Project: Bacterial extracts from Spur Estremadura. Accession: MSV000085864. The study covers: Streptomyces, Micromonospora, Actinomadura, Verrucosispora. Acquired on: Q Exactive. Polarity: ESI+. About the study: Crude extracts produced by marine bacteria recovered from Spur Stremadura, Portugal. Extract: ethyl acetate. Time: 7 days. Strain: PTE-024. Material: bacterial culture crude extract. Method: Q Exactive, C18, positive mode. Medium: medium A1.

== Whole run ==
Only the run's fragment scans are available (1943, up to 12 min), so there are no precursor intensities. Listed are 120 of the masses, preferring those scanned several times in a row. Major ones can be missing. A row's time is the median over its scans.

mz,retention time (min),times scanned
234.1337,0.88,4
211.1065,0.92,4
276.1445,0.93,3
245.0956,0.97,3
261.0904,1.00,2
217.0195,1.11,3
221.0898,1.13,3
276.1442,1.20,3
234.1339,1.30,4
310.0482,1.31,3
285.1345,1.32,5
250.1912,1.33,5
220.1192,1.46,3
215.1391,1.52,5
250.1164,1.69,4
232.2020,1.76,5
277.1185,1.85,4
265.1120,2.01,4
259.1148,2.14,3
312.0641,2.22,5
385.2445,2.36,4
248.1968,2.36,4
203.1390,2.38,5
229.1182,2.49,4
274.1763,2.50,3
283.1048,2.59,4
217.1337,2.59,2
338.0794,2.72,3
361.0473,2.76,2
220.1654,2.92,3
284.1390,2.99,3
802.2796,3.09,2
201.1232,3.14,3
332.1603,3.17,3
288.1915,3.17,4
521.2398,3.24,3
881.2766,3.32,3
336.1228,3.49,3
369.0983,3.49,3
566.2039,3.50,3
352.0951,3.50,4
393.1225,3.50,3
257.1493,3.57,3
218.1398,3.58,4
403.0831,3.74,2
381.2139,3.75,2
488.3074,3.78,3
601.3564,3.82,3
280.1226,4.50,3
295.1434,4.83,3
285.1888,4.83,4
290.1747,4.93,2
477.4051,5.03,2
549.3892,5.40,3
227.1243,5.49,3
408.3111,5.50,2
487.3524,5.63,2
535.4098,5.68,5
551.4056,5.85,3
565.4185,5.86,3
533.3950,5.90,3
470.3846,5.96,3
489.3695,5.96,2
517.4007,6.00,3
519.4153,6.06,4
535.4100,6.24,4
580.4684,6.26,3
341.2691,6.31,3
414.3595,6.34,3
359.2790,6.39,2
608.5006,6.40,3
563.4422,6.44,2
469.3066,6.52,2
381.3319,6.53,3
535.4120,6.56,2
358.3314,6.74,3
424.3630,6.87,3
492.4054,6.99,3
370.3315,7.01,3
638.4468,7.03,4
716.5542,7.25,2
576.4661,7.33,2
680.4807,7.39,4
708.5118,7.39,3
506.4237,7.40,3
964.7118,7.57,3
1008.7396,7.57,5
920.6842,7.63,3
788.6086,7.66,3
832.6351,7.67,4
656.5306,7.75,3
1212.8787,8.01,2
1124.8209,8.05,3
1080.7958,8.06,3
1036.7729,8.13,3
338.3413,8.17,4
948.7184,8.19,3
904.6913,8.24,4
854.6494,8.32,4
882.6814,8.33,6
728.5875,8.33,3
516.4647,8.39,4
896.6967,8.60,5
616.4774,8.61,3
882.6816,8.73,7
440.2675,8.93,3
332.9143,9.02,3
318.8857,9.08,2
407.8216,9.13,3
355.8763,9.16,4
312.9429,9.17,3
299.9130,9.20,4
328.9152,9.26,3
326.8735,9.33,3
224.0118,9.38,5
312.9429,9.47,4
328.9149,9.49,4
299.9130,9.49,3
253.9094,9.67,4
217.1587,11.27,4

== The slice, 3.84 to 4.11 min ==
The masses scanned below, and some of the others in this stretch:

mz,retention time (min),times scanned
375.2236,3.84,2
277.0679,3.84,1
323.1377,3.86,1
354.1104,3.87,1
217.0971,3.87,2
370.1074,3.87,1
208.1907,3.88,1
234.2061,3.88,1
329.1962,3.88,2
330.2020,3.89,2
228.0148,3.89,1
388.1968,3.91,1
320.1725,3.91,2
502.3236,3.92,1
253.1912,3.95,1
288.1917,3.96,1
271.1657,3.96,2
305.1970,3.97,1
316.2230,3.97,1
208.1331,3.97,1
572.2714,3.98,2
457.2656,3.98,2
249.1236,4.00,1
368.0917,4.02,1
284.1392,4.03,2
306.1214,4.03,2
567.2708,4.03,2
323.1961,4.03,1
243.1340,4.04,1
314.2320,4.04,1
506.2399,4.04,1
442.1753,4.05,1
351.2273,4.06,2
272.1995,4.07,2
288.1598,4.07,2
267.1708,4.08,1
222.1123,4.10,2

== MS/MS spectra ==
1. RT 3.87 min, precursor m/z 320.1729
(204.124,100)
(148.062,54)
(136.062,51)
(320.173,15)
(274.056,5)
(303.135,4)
Likely formula C15H21N5O3 ([M+H]+, ion C15H22N5O3+).
Annotated peaks:
m/z 136.062 C5H6N5+
m/z 148.062 C6H6N5+
m/z 204.124 C10H14N5+
m/z 320.173 C15H22N5O3+ precursor

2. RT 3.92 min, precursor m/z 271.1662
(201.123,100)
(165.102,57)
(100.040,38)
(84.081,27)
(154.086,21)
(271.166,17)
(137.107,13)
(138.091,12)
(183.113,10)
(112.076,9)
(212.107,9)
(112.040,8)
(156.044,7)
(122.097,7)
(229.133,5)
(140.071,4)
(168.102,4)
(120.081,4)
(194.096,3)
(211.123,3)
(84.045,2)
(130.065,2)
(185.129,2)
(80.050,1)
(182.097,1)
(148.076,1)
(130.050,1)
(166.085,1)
Likely formula C13H22N2O4 ([M+H]+, ion C13H23N2O4+).
Annotated peaks:
m/z 84.081 C5H10N+
m/z 100.040 C4H6NO2+
m/z 112.040 C5H6NO2+
m/z 112.076 C6H10NO+
m/z 122.097 C8H12N+
m/z 137.107 C8H13N2+
m/z 138.091 C8H12NO+
m/z 140.071 C7H10NO2+
m/z 154.086 C8H12NO2+
m/z 165.102 C9H13N2O+
m/z 168.102 C9H14NO2+
m/z 183.113 C9H15N2O2+
m/z 201.123 C9H17N2O3+
m/z 271.166 C13H23N2O4+ precursor

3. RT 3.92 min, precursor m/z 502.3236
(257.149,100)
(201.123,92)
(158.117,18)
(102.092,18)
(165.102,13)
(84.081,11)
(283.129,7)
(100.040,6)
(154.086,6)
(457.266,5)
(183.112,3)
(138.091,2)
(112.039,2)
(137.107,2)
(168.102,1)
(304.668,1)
Likely formula C23H43N5O7 ([M+H]+, ion C23H44N5O7+). Class: Fatty Acyls.
Annotated peaks:
m/z 84.081 C5H10N+
m/z 100.040 C4H6NO2+
m/z 102.092 C5H12NO+
m/z 154.086 C8H12NO2+
m/z 158.117 C8H16NO2+
m/z 165.102 C9H13N2O+
m/z 201.123 C9H17N2O3+
m/z 257.149 C12H21N2O4+
m/z 283.129 C13H19N2O5+
m/z 457.266 C21H37N4O7+

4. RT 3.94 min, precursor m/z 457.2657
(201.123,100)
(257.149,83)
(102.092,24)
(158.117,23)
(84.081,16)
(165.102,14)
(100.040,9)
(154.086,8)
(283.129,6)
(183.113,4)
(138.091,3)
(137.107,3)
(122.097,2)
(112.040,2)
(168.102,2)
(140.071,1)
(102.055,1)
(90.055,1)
Likely formula C21H36N4O7 ([M+H]+, ion C21H37N4O7+).
Ranked candidates for C21H36N4O7 [M+H]+:
CCC(=O)N(O)CCCCCNC(=O)CCC(=O)N(O)CCCCCN1C(=O)CCC1=O (in silico) (0.15)
not listed (0.85)
Annotated peaks:
m/z 84.081 C5H10N+
m/z 100.040 C4H6NO2+
m/z 102.092 C5H12NO+
m/z 154.086 C8H12NO2+
m/z 158.117 C8H16NO2+
m/z 165.102 C9H13N2O+
m/z 183.113 C9H15N2O2+
m/z 201.123 C9H17N2O3+
m/z 257.149 C12H21N2O4+
m/z 283.129 C13H19N2O5+

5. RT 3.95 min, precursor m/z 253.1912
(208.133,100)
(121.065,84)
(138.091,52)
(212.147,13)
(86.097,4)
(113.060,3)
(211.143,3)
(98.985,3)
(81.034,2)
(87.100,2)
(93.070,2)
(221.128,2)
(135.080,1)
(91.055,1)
Ion formula C14H25N2O2+; adduct and structure open. Class: Phenols.
Annotated peaks:
m/z 121.065 C8H9O+
m/z 138.091 C8H12NO+
m/z 208.133 C12H18NO2+

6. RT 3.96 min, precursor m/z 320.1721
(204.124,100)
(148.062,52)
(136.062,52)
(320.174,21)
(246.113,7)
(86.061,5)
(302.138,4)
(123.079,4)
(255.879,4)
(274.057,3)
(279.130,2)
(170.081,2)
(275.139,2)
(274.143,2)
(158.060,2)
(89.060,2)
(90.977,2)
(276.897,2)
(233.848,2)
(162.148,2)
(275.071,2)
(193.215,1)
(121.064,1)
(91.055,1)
Likely formula C15H21N5O3 ([M+H]+, ion C15H22N5O3+).
Annotated peaks:
m/z 86.061 C4H8NO+
m/z 136.062 C5H6N5+
m/z 148.062 C6H6N5+
m/z 204.124 C10H14N5+
m/z 320.174 C15H22N5O3+ precursor

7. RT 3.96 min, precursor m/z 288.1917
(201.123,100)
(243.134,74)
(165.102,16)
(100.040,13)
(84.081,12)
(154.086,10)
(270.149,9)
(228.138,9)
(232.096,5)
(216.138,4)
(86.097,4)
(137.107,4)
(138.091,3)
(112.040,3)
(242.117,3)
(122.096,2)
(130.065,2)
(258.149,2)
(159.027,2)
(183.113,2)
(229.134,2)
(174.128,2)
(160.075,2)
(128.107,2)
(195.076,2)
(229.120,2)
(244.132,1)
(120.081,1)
Appears at about the same time as scan 2, and the two masses fit one molecule, C13H22N2O4, as [M+H]+ there and [M+NH4]+ here. So this ion is probably C13H26N3O4+.
Annotated peaks:
m/z 84.081 C5H10N+
m/z 100.040 C4H6NO2+
m/z 154.086 C8H12NO2+
m/z 201.123 C9H17N2O3+
m/z 243.134 C11H19N2O4+

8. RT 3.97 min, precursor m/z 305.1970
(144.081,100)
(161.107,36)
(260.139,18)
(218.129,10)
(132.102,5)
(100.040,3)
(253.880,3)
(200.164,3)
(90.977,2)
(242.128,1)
Likely formula C16H21N3O2 ([M+NH4]+, ion C16H25N4O2+).
Ranked candidates for C16H21N3O2 [M+NH4]+:
N-[2-[2-(1H-indol-3-yl)ethylamino]-2-oxoethyl]butanamide, CCCC(=O)NCC(=O)NCCc1c[nH]c2ccccc12 (0.20)
CC(=O)NCCCC(=O)NCCc1c[nH]c2ccccc12 (in silico) (0.16)
CC(C)C(=O)NCC(=O)NCCc1c[nH]c2ccccc12 (0.07)
not listed (0.57)
Annotated peaks:
m/z 132.102 C6H14NO2+
m/z 144.081 C10H10N+
m/z 161.107 C10H13N2+
m/z 218.129 C12H16N3O+
m/z 260.139 C14H18N3O2+

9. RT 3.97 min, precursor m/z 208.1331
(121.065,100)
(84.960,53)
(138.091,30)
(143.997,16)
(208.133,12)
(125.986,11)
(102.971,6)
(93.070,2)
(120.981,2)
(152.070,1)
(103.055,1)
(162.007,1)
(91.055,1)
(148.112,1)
Ion formula C12H18NO2+; adduct and structure open. Class: Phenols.
Annotated peaks:
m/z 121.065 C8H9O+
m/z 138.091 C8H12NO+
m/z 208.133 C12H18NO2+ precursor

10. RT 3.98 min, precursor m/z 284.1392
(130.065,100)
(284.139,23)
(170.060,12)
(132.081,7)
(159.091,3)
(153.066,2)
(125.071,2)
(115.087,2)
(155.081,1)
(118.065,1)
cyclo(L-Trp-L-Pro), C16H17N3O2, [M+H]+, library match (level 2). SMILES c1cccc2c(CC3NC(=O)C4CCCN4C3=O)c[nH]c12. (Carboxylic acids and derivatives).
Annotated peaks:
m/z 115.087 C5H11N2O+
m/z 125.071 C6H9N2O+
m/z 130.065 C9H8N+ indolylmethyl (quinolinium)
m/z 132.081 C9H10N+ (piece *Cc1c[nH]c2ccccc12)
m/z 153.066 C7H9N2O2+ (piece *C1NC(=O)C2CCCN2C1=O)
m/z 155.081 C7H11N2O2+ (piece *C1NC(=O)C2CCCN2C1=O)
m/z 159.091 C10H11N2+ tryptophan immonium
m/z 170.060 C11H8NO+
m/z 284.139 C16H18N3O2+ precursor

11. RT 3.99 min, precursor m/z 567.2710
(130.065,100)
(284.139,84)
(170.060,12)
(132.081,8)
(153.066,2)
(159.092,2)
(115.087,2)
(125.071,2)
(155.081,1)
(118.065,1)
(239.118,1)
Appears at about the same time as scan 10, and the two masses fit one molecule, C16H17N3O2, as [M+H]+ there and [2M+H]+ here. The ion is then C32H35N6O4+.
Annotated peaks:
m/z 130.065 C9H8N+
m/z 132.081 C9H10N+
m/z 170.060 C11H8NO+
m/z 284.139 C16H18N3O2+

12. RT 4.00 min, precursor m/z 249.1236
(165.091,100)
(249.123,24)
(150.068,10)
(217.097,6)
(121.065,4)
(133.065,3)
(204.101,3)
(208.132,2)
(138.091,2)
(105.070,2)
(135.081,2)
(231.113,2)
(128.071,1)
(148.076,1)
Likely formula C13H16N2O3 ([M+H]+, ion C13H17N2O3+). Class: Benzene and substituted derivatives.
Ranked candidates for C13H16N2O3 [M+H]+:
2-cyano-N-[2-(3,4-dimethoxyphenyl)ethyl]acetamide, COc1ccc(CCNC(=O)CC#N)cc1OC (0.19)
not listed (0.81)
Annotated peaks:
m/z 121.065 C8H9O+
m/z 165.091 C10H13O2+
m/z 217.097 C12H13N2O2+
m/z 249.123 C13H17N2O3+ precursor

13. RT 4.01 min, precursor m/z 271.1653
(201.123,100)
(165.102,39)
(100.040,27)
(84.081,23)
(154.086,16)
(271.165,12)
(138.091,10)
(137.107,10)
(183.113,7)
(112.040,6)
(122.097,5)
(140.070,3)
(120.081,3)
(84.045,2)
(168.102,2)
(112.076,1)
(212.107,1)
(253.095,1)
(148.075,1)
Likely formula C13H22N2O4 ([M+H]+, ion C13H23N2O4+).
Annotated peaks:
m/z 84.081 C5H10N+
m/z 100.040 C4H6NO2+
m/z 112.040 C5H6NO2+
m/z 122.097 C8H12N+
m/z 137.107 C8H13N2+
m/z 138.091 C8H12NO+
m/z 154.086 C8H12NO2+
m/z 165.102 C9H13N2O+
m/z 183.113 C9H15N2O2+
m/z 201.123 C9H17N2O3+
m/z 271.165 C13H23N2O4+ precursor

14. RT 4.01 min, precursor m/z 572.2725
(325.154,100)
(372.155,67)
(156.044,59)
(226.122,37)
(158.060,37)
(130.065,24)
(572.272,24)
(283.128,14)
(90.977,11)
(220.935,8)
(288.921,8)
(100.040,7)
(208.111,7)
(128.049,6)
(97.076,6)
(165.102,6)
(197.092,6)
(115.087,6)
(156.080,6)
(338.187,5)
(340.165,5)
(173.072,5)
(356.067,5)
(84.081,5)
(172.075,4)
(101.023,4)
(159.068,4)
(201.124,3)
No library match. Formula: undetermined. Small ions: 156.080 C11H10N+, 130.065 C9H8N+, 128.049 C9H6N+, 115.087 C5H11N2O+, 100.040 C4H6NO2+, 97.076 C5H9N2+. Commonly read as 130.065 (indole methylene), though other structures fit.

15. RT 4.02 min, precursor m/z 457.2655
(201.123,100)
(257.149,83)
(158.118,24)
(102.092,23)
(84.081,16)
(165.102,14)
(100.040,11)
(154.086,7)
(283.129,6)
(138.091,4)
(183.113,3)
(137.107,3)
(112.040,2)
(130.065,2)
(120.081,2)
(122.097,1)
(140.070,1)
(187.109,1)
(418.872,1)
Likely formula C21H36N4O7 ([M+H]+, ion C21H37N4O7+).
Ranked candidates for C21H36N4O7 [M+H]+:
CCC(=O)N(O)CCCCCNC(=O)CCC(=O)N(O)CCCCCN1C(=O)CCC1=O (in silico) (0.15)
not listed (0.85)
Annotated peaks:
m/z 84.081 C5H10N+
m/z 100.040 C4H6NO2+
m/z 102.092 C5H12NO+
m/z 154.086 C8H12NO2+
m/z 158.118 C8H16NO2+
m/z 165.102 C9H13N2O+
m/z 201.123 C9H17N2O3+
m/z 257.149 C12H21N2O4+
m/z 283.129 C13H19N2O5+

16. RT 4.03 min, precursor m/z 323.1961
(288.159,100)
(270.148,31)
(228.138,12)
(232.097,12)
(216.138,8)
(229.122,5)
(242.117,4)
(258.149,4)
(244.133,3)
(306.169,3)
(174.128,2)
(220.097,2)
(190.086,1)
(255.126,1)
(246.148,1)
Tentative composition C17H27N2O4+.
Annotated peaks:
m/z 216.138 C14H18NO+
m/z 228.138 C15H18NO+
m/z 229.122 C15H17O2+
m/z 242.117 C15H16NO2+
m/z 258.149 C16H20NO2+
m/z 270.148 C17H20NO2+
m/z 288.159 C17H22NO3+

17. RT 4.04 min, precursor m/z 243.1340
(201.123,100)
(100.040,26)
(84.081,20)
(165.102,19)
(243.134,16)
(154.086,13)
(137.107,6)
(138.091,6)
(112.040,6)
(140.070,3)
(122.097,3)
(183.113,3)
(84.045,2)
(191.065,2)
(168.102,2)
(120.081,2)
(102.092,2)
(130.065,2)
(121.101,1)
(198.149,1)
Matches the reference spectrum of UNII-73HDP58ZFK. Formula C11H18N2O4, ion [M+H]+, structure CC(=O)N(O)CCCCCN1C(=O)CCC1=O. Could also be CC(=O)N(O)CCCCCn1c(O)ccc1O.
Annotated peaks:
m/z 84.081 C5H10N+
m/z 100.040 C4H6NO2+
m/z 112.040 C5H6NO2+
m/z 122.097 C8H12N+
m/z 137.107 C8H13N2+
m/z 138.091 C8H12NO+
m/z 140.070 C7H10NO2+
m/z 154.086 C8H12NO2+
m/z 165.102 C9H13N2O+
m/z 168.102 C9H14NO2+
m/z 183.113 C9H15N2O2+
m/z 201.123 C9H17N2O3+
m/z 243.134 C11H19N2O4+ precursor

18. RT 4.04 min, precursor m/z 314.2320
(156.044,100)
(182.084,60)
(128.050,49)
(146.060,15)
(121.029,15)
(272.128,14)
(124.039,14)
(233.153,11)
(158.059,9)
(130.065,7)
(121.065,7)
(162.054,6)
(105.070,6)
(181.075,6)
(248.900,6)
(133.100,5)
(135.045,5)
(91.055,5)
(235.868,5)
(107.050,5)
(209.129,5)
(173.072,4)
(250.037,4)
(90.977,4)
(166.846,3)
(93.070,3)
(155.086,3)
Tentative composition C17H32NO4+. This scan alone may not settle the call.

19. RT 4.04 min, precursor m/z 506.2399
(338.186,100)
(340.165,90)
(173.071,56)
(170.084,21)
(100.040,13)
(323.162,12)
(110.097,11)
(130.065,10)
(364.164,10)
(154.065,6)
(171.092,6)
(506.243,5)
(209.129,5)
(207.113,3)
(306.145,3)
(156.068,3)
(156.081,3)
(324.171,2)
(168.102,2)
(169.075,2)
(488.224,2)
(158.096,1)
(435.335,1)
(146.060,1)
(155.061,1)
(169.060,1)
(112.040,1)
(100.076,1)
Tentative composition C27H32N5O5+.
Annotated peaks:
m/z 100.040 C4H6NO2+
m/z 110.097 C7H12N+
m/z 130.065 C9H8N+
m/z 154.065 C11H8N+
m/z 170.084 C11H10N2+•
m/z 171.092 C11H11N2+
m/z 173.071 C10H9N2O+
m/z 209.129 C11H17N2O2+
m/z 323.162 C19H21N3O2+•
m/z 338.186 C20H24N3O2+
m/z 340.165 C19H22N3O3+
m/z 364.164 C21H22N3O3+
m/z 506.243 C27H32N5O5+ precursor

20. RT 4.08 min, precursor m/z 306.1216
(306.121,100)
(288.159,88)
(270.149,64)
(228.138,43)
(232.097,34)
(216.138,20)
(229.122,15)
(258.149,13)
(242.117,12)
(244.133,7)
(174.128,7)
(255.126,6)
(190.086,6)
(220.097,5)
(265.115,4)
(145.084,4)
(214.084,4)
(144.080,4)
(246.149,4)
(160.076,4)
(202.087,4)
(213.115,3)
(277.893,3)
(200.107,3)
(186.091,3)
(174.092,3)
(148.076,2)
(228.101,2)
Elutes with scan 10, and the two masses fit one molecule, C16H17N3O2, as [M+H]+ there and [M+Na]+ here. The ion is then C16H17N3NaO2+.

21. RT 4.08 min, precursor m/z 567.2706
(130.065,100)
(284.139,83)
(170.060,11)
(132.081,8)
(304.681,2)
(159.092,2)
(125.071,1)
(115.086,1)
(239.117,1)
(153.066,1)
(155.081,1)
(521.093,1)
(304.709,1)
Comes out with scan 10, and together they fit one molecule, C16H17N3O2, as [M+H]+ there and [2M+H]+ here. The ion is then C32H35N6O4+.
Annotated peaks:
m/z 130.065 C9H8N+
m/z 132.081 C9H10N+
m/z 170.060 C11H8NO+
m/z 284.139 C16H18N3O2+

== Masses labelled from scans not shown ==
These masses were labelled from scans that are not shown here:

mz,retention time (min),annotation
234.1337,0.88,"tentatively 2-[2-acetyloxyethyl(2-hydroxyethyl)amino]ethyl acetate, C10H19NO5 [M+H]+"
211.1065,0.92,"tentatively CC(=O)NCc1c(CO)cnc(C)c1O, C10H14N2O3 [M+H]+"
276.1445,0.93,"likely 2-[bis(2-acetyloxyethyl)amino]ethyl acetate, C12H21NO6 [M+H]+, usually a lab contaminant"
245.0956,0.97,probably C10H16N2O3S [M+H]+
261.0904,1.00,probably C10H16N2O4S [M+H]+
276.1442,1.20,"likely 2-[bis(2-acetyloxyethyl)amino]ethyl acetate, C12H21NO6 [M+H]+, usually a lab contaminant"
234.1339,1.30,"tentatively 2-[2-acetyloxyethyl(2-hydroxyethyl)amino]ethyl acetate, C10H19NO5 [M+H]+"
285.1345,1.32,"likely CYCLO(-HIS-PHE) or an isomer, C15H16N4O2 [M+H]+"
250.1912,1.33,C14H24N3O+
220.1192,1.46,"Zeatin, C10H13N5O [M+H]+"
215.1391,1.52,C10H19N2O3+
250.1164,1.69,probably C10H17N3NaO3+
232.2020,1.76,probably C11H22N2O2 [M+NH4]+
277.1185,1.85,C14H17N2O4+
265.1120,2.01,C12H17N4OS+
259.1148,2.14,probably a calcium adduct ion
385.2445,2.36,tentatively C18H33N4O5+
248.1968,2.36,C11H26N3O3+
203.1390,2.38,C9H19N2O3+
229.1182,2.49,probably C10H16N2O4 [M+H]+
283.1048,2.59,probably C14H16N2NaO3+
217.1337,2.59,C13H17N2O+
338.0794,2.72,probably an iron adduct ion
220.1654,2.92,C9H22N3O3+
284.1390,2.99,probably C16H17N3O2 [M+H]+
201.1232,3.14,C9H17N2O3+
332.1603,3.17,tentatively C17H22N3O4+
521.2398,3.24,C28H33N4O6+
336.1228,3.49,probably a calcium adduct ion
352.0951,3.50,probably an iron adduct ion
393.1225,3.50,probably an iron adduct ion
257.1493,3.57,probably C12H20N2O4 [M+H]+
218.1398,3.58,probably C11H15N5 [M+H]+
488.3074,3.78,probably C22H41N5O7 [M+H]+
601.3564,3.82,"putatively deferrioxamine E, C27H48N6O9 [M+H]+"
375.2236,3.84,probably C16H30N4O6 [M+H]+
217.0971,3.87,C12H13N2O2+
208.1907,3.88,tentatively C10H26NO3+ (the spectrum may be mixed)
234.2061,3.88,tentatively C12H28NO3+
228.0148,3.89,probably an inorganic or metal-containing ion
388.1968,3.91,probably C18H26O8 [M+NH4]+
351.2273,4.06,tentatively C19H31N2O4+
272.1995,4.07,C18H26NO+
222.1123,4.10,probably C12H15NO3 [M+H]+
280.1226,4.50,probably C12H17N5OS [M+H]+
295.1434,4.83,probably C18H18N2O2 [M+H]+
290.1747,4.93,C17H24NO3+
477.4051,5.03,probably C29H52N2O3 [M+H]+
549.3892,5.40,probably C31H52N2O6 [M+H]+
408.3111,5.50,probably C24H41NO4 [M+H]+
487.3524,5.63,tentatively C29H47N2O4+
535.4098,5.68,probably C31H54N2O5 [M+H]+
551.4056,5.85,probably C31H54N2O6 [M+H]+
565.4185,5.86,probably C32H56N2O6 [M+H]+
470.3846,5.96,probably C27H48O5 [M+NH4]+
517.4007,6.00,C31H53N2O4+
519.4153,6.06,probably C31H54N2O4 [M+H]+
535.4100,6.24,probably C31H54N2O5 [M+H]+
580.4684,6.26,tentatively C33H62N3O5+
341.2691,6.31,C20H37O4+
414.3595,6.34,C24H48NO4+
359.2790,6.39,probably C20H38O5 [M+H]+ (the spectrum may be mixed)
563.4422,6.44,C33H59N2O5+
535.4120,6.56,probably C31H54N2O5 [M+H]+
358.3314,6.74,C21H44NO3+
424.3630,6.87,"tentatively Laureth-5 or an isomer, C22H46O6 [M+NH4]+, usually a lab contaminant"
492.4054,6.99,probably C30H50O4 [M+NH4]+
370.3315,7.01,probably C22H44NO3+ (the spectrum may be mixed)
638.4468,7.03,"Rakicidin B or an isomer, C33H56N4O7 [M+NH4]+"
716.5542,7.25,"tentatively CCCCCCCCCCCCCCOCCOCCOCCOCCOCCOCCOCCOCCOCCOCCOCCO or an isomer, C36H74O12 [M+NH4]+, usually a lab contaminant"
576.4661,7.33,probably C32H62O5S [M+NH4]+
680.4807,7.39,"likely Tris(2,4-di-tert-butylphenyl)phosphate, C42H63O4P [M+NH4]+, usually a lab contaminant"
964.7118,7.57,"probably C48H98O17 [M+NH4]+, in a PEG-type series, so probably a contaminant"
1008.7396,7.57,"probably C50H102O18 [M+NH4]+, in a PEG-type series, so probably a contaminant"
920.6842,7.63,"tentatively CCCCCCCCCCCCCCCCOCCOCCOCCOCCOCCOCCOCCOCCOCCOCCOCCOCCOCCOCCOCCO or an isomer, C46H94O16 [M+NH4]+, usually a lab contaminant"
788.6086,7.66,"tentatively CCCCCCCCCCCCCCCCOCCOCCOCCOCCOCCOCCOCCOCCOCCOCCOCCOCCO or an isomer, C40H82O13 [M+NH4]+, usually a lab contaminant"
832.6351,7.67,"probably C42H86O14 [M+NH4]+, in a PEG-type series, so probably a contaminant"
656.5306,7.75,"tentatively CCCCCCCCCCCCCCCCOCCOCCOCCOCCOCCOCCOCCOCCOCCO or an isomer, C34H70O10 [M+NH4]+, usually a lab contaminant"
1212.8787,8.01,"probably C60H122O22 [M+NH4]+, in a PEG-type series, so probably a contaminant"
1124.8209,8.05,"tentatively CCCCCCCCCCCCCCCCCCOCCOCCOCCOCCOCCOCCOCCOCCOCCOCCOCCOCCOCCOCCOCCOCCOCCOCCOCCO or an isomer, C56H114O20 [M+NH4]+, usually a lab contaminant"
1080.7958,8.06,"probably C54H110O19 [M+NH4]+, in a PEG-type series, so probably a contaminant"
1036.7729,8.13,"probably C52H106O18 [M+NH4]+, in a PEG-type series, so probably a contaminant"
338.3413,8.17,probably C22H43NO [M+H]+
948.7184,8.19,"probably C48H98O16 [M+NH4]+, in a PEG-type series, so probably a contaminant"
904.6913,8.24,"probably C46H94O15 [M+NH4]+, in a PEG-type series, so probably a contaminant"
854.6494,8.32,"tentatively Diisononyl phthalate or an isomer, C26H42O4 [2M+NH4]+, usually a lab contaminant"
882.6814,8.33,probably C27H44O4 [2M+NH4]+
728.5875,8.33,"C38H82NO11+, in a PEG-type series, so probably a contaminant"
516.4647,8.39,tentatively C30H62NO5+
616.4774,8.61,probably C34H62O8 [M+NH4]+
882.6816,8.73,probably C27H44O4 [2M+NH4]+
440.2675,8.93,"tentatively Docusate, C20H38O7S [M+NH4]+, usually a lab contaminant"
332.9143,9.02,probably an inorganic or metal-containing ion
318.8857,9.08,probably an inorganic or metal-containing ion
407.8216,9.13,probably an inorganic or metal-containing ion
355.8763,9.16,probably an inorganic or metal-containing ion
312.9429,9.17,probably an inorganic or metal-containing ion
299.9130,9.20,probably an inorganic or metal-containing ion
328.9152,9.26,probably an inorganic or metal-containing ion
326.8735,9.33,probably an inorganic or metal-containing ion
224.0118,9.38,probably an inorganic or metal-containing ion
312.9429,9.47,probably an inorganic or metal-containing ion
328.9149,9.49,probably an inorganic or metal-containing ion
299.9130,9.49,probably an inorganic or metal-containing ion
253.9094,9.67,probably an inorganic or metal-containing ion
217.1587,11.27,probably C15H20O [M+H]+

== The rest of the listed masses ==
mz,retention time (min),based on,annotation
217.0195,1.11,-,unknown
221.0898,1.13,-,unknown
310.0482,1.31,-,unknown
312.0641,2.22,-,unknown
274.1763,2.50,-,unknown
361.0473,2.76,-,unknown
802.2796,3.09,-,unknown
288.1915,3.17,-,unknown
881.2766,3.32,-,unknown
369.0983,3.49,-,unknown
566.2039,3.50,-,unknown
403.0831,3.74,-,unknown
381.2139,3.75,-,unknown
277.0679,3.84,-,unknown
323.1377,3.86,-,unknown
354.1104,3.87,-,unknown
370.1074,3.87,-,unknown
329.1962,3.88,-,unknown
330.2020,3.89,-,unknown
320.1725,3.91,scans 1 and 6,probably C15H21N5O3 [M+H]+
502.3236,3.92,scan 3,probably C23H43N5O7 [M+H]+
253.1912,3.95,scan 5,C14H25N2O2+
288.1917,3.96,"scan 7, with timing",probably [M+NH4]+ of the molecule that gives 271.1657 (C13H22N2O4)
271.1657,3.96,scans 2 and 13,probably C13H22N2O4 [M+H]+
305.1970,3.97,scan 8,probably C16H21N3O2 [M+NH4]+
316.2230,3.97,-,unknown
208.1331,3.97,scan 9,C12H18NO2+
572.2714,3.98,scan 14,unknown
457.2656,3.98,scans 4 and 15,probably C21H36N4O7 [M+H]+
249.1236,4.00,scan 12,probably C13H16N2O3 [M+H]+
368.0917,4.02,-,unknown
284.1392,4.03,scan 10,"putatively cyclo(L-Trp-L-Pro), C16H17N3O2 [M+H]+"
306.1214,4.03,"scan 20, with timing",probably [M+Na]+ of the molecule that gives 284.1392 (putatively cyclo(L-Trp-L-Pro))
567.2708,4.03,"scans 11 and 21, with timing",probably [2M+H]+ of the molecule that gives 284.1392 (putatively cyclo(L-Trp-L-Pro))
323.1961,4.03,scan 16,tentatively C17H27N2O4+
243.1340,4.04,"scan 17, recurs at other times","putatively UNII-73HDP58ZFK or an isomer, C11H18N2O4 [M+H]+ (perhaps background, or a peak's tail)"
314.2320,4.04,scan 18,tentatively C17H32NO4+
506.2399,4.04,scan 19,tentatively C27H32N5O5+
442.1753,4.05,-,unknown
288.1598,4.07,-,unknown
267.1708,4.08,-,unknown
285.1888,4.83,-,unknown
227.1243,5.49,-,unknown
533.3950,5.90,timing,probably [M+H-H2O]+ of the molecule that gives 551.4056 (C31H54N2O6)
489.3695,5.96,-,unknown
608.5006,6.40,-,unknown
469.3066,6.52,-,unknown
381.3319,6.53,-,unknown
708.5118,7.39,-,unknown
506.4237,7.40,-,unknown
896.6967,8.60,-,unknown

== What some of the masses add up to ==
- At 3.96 min, 2 masses probably come from one molecule, C13H22N2O4: 271.1657 [M+H]+ and 288.1917 [M+NH4]+.
- At 4.03 min, 3 masses probably come from one molecule, putatively cyclo(L-Trp-L-Pro) (C16H17N3O2): 284.1392 [M+H]+, 306.1214 [M+Na]+ and 567.2708 [2M+H]+.
- At 5.85 min, 2 masses probably come from one molecule, C31H54N2O6: 551.4056 [M+H]+ and 533.3950 [M+H-H2O]+.